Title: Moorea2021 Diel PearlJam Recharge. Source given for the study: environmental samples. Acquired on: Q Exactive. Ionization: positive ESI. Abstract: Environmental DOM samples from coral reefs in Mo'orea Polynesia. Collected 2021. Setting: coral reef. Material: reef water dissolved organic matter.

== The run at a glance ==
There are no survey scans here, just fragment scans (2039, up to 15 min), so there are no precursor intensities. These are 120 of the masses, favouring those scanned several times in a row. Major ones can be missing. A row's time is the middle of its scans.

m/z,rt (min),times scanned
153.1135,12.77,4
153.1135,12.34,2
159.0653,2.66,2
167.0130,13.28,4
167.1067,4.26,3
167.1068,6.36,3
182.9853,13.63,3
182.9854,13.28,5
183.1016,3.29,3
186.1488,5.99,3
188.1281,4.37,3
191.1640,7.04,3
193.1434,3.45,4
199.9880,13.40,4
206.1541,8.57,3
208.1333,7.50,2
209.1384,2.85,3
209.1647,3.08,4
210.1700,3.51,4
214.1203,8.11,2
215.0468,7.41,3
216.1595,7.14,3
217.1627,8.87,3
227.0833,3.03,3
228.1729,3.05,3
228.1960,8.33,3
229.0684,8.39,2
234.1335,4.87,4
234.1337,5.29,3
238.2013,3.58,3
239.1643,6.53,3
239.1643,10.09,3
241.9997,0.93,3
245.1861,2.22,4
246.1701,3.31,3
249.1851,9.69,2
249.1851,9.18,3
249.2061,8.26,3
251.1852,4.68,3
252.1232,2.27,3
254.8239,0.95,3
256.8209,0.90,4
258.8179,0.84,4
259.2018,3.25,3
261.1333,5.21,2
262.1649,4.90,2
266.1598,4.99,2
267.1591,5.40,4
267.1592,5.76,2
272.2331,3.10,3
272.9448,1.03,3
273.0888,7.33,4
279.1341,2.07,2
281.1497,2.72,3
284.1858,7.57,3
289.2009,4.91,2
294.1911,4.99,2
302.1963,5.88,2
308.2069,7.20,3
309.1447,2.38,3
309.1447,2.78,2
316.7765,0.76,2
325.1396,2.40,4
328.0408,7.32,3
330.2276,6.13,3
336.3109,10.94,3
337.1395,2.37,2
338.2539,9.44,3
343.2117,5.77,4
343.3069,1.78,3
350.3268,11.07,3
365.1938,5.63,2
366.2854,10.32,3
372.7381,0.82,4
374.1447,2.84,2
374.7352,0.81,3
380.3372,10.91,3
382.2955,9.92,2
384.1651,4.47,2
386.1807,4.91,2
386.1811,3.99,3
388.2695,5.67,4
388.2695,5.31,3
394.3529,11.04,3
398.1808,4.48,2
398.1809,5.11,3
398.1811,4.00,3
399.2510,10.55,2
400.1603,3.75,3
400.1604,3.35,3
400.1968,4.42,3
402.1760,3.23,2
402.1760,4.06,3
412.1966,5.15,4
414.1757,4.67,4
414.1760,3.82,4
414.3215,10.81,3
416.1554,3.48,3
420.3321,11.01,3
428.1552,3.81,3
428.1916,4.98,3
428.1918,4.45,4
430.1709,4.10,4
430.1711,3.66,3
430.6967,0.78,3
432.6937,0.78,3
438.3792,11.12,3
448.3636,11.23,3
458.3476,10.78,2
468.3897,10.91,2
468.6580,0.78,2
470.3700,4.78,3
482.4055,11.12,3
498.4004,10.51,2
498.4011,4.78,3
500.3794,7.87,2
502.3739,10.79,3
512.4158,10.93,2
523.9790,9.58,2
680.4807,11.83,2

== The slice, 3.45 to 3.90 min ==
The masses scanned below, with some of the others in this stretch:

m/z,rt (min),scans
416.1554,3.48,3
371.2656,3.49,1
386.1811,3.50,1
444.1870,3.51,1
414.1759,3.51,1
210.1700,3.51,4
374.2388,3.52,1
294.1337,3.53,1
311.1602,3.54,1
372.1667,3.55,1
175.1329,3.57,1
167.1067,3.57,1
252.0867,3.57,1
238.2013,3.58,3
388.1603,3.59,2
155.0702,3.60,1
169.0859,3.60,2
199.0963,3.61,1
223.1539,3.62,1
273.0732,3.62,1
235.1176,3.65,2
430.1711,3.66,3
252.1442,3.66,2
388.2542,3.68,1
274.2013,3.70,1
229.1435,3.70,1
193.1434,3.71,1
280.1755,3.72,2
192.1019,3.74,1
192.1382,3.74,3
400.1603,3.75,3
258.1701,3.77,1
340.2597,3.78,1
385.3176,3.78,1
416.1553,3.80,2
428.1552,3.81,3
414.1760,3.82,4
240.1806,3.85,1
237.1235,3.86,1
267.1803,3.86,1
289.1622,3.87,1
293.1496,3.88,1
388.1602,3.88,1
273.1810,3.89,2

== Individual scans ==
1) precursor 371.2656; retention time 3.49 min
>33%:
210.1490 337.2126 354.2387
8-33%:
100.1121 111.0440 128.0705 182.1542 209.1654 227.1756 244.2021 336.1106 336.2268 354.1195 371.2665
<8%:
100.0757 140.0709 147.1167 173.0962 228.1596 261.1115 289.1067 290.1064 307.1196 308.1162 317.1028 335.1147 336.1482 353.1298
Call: [M+H]+ of C18H34N4O4, probably N'-[6-[(6-amino-6-oxohexanoyl)amino]hexyl]hexanediamide, NC(=O)CCCCC(=O)NCCCCCCNC(=O)CCCCC(N)=O. Estimated probability 0.74.
Possible structures for C18H34N4O4 [M+H]+ (probability):
- N'-[6-[(6-amino-6-oxohexanoyl)amino]hexyl]hexanediamide, NC(=O)CCCCC(=O)NCCCCCCNC(=O)CCCCC(N)=O 0.74
- other 0.26

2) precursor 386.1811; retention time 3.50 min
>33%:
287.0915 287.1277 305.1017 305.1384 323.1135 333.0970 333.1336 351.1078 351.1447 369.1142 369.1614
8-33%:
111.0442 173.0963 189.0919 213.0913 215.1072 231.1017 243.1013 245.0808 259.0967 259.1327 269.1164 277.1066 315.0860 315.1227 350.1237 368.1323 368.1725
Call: Likely formula C18H24O8 ([M+NH4]+, ion C18H28NO8+). Estimated probability 0.98.

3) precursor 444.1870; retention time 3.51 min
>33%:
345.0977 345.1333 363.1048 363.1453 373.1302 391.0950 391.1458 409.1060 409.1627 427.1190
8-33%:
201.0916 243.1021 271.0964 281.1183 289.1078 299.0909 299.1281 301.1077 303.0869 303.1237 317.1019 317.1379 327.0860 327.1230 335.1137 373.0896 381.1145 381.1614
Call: Likely formula C20H26O10 ([M+NH4]+, ion C20H30NO10+).

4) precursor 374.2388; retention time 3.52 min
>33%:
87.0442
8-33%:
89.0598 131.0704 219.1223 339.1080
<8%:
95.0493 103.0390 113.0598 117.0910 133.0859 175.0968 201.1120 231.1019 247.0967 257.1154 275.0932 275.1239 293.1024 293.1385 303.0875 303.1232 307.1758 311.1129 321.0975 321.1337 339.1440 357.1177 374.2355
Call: Fragments with one fitting formula: 131.0704 C6H11O3+, 113.0598 C6H9O2+, 89.0598 C4H9O2+, 87.0442 C4H7O2+.

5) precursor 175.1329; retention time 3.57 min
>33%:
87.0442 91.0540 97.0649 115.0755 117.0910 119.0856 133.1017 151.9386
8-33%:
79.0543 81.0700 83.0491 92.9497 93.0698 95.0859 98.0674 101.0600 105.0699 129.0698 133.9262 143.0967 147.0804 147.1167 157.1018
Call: Likely formula C9H18O3 ([M+H]+, ion C9H19O3+). Estimated probability 0.88.

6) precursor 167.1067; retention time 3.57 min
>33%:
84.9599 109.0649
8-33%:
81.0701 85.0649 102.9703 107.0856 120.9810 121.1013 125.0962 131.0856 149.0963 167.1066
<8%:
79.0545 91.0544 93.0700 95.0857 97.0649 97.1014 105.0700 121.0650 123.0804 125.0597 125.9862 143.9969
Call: Likely formula C10H14O2 ([M+H]+, ion C10H15O2+).

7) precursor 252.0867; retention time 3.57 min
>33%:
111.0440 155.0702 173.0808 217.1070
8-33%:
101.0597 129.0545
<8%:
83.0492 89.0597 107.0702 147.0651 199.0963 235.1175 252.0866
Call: Fragments with one fitting formula: 173.0808 C8H13O4+, 155.0702 C8H11O3+, 129.0545 C6H9O3+, 111.0440 C6H7O2+, 101.0597 C5H9O2+.

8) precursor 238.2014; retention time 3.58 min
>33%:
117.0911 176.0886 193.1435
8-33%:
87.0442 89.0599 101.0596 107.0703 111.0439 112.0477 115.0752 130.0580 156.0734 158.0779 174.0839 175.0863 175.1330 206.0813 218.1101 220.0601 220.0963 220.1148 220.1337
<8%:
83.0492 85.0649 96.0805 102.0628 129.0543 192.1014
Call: Likely formula C11H24O4 ([M+NH4]+, ion C11H28NO4+). A better scan would help confirm this. Estimated probability 0.70.

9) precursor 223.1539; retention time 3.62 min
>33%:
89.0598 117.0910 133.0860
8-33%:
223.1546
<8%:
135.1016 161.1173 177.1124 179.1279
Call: Tentatively 3,6,9,12-Tetraoxatetradecan-1-ol, CCOCCOCCOCCOCCO (C10H22O5, [M+H]+). Estimated probability 0.56. Class: Organooxygen compounds.
Possible structures for C10H22O5 [M+H]+ (probability):
- 3,6,9,12-Tetraoxatetradecan-1-ol, CCOCCOCCOCCOCCO 0.56
- other 0.44

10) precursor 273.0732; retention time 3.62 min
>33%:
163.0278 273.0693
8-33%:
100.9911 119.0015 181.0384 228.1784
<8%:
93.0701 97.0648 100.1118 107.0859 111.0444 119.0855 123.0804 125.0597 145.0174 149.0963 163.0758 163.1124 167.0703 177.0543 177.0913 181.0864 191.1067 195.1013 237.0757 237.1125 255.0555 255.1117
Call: Fragments with one fitting formula: 149.0963 C10H13O+, 125.0597 C7H9O2+, 119.0855 C9H11+, 111.0444 C6H7O2+, 93.0701 C7H9+.

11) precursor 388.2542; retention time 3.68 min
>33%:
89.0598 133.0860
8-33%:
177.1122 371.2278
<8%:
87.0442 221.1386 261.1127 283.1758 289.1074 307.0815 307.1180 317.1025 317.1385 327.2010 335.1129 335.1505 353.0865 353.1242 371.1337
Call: Tentatively Octaethylene glycol, OCCOCCOCCOCCOCCOCCOCCOCCO (C16H34O9, [M+NH4]+). Estimated probability 0.61. Class: Organooxygen compounds.
Possible structures for C16H34O9 [M+NH4]+ (probability):
- Octaethylene glycol, OCCOCCOCCOCCOCCOCCOCCOCCO 0.61
- other 0.39

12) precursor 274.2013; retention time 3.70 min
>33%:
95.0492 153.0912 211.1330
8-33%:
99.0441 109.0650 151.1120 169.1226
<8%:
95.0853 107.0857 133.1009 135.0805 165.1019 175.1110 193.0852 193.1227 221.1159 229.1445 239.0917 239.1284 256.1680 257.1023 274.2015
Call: Composition C14H28NO4+; not identified further. A better scan would help confirm this. Estimated probability 0.95.

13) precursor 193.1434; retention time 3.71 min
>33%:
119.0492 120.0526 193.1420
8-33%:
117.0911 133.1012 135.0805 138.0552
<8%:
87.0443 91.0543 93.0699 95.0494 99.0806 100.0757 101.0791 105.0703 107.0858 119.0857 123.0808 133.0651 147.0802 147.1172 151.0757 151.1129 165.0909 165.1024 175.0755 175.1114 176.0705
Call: Fragments with one fitting formula: 117.0911 C6H13O2+.

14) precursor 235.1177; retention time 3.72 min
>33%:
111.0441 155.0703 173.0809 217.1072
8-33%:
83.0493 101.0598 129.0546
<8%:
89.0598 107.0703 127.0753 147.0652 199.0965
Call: Tentatively 6-[2-(2-hydroxyethoxy)ethoxy]-6-oxohexanoic acid, O=C(O)CCCCC(=O)OCCOCCO (C10H18O6, [M+H]+). Estimated probability 0.53. Class: Hydroxy acids and derivatives.
Possible structures for C10H18O6 [M+H]+ (probability):
- 6-[2-(2-hydroxyethoxy)ethoxy]-6-oxohexanoic acid, O=C(O)CCCCC(=O)OCCOCCO 0.53
- bis(2-hydroxyethyl) hexanedioate, O=C(CCCCC(=O)OCCO)OCCO 0.18
- other 0.29

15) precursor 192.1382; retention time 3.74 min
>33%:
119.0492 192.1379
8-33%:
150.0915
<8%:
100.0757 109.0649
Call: Tentatively DEET, CCN(CC)C(=O)c1cccc(C)c1 (C12H17NO, [M+H]+). Estimated probability 0.63. Class: Benzene and substituted derivatives.
Possible structures for C12H17NO [M+H]+ (probability):
- DEET, CCN(CC)C(=O)c1cccc(C)c1 0.63
- N,N-diethyl-4-methylbenzamide, CCN(CC)C(=O)c1ccc(C)cc1 0.04
- N,N-diethyl-2-methylbenzamide, CCN(CC)C(=O)c1ccccc1C 0.03
- other 0.30

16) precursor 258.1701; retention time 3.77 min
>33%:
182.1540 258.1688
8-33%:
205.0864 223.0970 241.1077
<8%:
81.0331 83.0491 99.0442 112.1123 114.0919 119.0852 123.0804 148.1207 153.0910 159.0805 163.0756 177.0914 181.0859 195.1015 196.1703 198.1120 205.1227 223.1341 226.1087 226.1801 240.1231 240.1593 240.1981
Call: Best ion formula, uncertain: C13H24NO4+. Another ion of the same compound would help confirm this. Estimated probability 0.87.

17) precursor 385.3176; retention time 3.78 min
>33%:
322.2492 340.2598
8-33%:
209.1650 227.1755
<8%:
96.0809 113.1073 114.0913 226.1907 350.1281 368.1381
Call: Tentative formulas, best first: C20H41N4O3+ 0.46. Mass differences fit C2H7N to 340.2598. Fragments with one fitting formula: 114.0913 C6H12NO+, 96.0809 C6H10N+.

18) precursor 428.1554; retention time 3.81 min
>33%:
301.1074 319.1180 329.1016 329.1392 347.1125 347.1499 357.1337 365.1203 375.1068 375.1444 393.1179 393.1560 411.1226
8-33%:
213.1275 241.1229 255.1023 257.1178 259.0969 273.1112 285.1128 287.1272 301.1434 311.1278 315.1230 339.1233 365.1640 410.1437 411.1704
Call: Likely formula C19H22O10 ([M+NH4]+, ion C19H26NO10+). Estimated probability 0.90.

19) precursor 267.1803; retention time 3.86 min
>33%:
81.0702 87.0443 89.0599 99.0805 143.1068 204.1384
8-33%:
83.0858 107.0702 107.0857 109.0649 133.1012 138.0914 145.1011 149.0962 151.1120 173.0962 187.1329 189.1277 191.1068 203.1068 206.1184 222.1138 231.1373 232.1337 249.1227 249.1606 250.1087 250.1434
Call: Tentative formulas, best first: C12H27O6+ 0.46. Fragments with one fitting formula: 138.0914 C8H12NO+, 107.0702 C4H11O3+, 89.0599 C4H9O2+.

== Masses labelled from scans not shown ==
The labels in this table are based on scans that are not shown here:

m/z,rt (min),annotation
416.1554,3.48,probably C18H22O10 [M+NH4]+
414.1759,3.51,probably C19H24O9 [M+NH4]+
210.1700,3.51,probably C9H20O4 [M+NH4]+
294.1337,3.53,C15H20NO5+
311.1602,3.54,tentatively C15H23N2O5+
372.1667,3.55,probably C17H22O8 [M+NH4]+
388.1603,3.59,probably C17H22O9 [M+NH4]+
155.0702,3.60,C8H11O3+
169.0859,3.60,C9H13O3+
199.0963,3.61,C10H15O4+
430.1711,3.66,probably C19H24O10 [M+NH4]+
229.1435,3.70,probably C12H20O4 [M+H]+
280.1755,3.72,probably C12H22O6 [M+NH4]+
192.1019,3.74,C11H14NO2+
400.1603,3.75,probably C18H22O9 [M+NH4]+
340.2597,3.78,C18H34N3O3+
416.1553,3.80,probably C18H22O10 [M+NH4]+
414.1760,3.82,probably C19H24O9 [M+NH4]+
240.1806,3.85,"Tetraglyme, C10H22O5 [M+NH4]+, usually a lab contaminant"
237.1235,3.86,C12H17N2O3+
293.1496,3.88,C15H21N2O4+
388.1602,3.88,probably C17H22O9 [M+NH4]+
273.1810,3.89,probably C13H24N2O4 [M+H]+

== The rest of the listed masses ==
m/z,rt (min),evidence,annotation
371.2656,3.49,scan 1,"likely N'-[6-[(6-amino-6-oxohexanoyl)amino]hexyl]hexanediamide, C18H34N4O4 [M+H]+, usually a lab contaminant"
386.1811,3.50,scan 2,probably C18H24O8 [M+NH4]+
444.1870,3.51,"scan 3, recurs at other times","probably C20H26O10 [M+NH4]+ (perhaps background, or a peak's tail)"
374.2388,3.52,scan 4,unknown
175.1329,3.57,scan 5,probably C9H18O3 [M+H]+
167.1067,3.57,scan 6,probably C10H14O2 [M+H]+
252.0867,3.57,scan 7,unknown
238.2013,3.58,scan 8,probably C11H24O4 [M+NH4]+
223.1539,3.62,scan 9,"tentatively 3,6,9,12-Tetraoxatetradecan-1-ol, C10H22O5 [M+H]+, usually a lab contaminant"
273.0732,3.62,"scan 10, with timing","probably [M+K]+ of the molecule that gives 235.1176 (C10H18O6), usually a lab contaminant"
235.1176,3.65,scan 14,"tentatively 6-[2-(2-hydroxyethoxy)ethoxy]-6-oxohexanoic acid, C10H18O6 [M+H]+, usually a lab contaminant"
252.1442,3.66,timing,"probably [M+NH4]+ of the molecule that gives 235.1176 (C10H18O6), usually a lab contaminant"
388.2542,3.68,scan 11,"tentatively Octaethylene glycol, C16H34O9 [M+NH4]+, usually a lab contaminant"
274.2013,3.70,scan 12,probably C14H28NO4+
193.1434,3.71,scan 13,unknown
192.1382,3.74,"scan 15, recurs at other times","tentatively DEET, C12H17NO [M+H]+ (perhaps background, or a peak's tail)"
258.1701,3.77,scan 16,tentatively C13H24NO4+
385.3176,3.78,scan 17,unknown
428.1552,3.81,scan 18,probably C19H22O10 [M+NH4]+
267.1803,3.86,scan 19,unknown
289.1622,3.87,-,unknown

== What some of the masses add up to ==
- At 3.65 min, 3 masses probably come from one molecule, tentatively 6-[2-(2-hydroxyethoxy)ethoxy]-6-oxohexanoic acid (C10H18O6), usually a lab contaminant: 235.1176 [M+H]+, 252.1442 [M+NH4]+ and 273.0732 [M+K]+.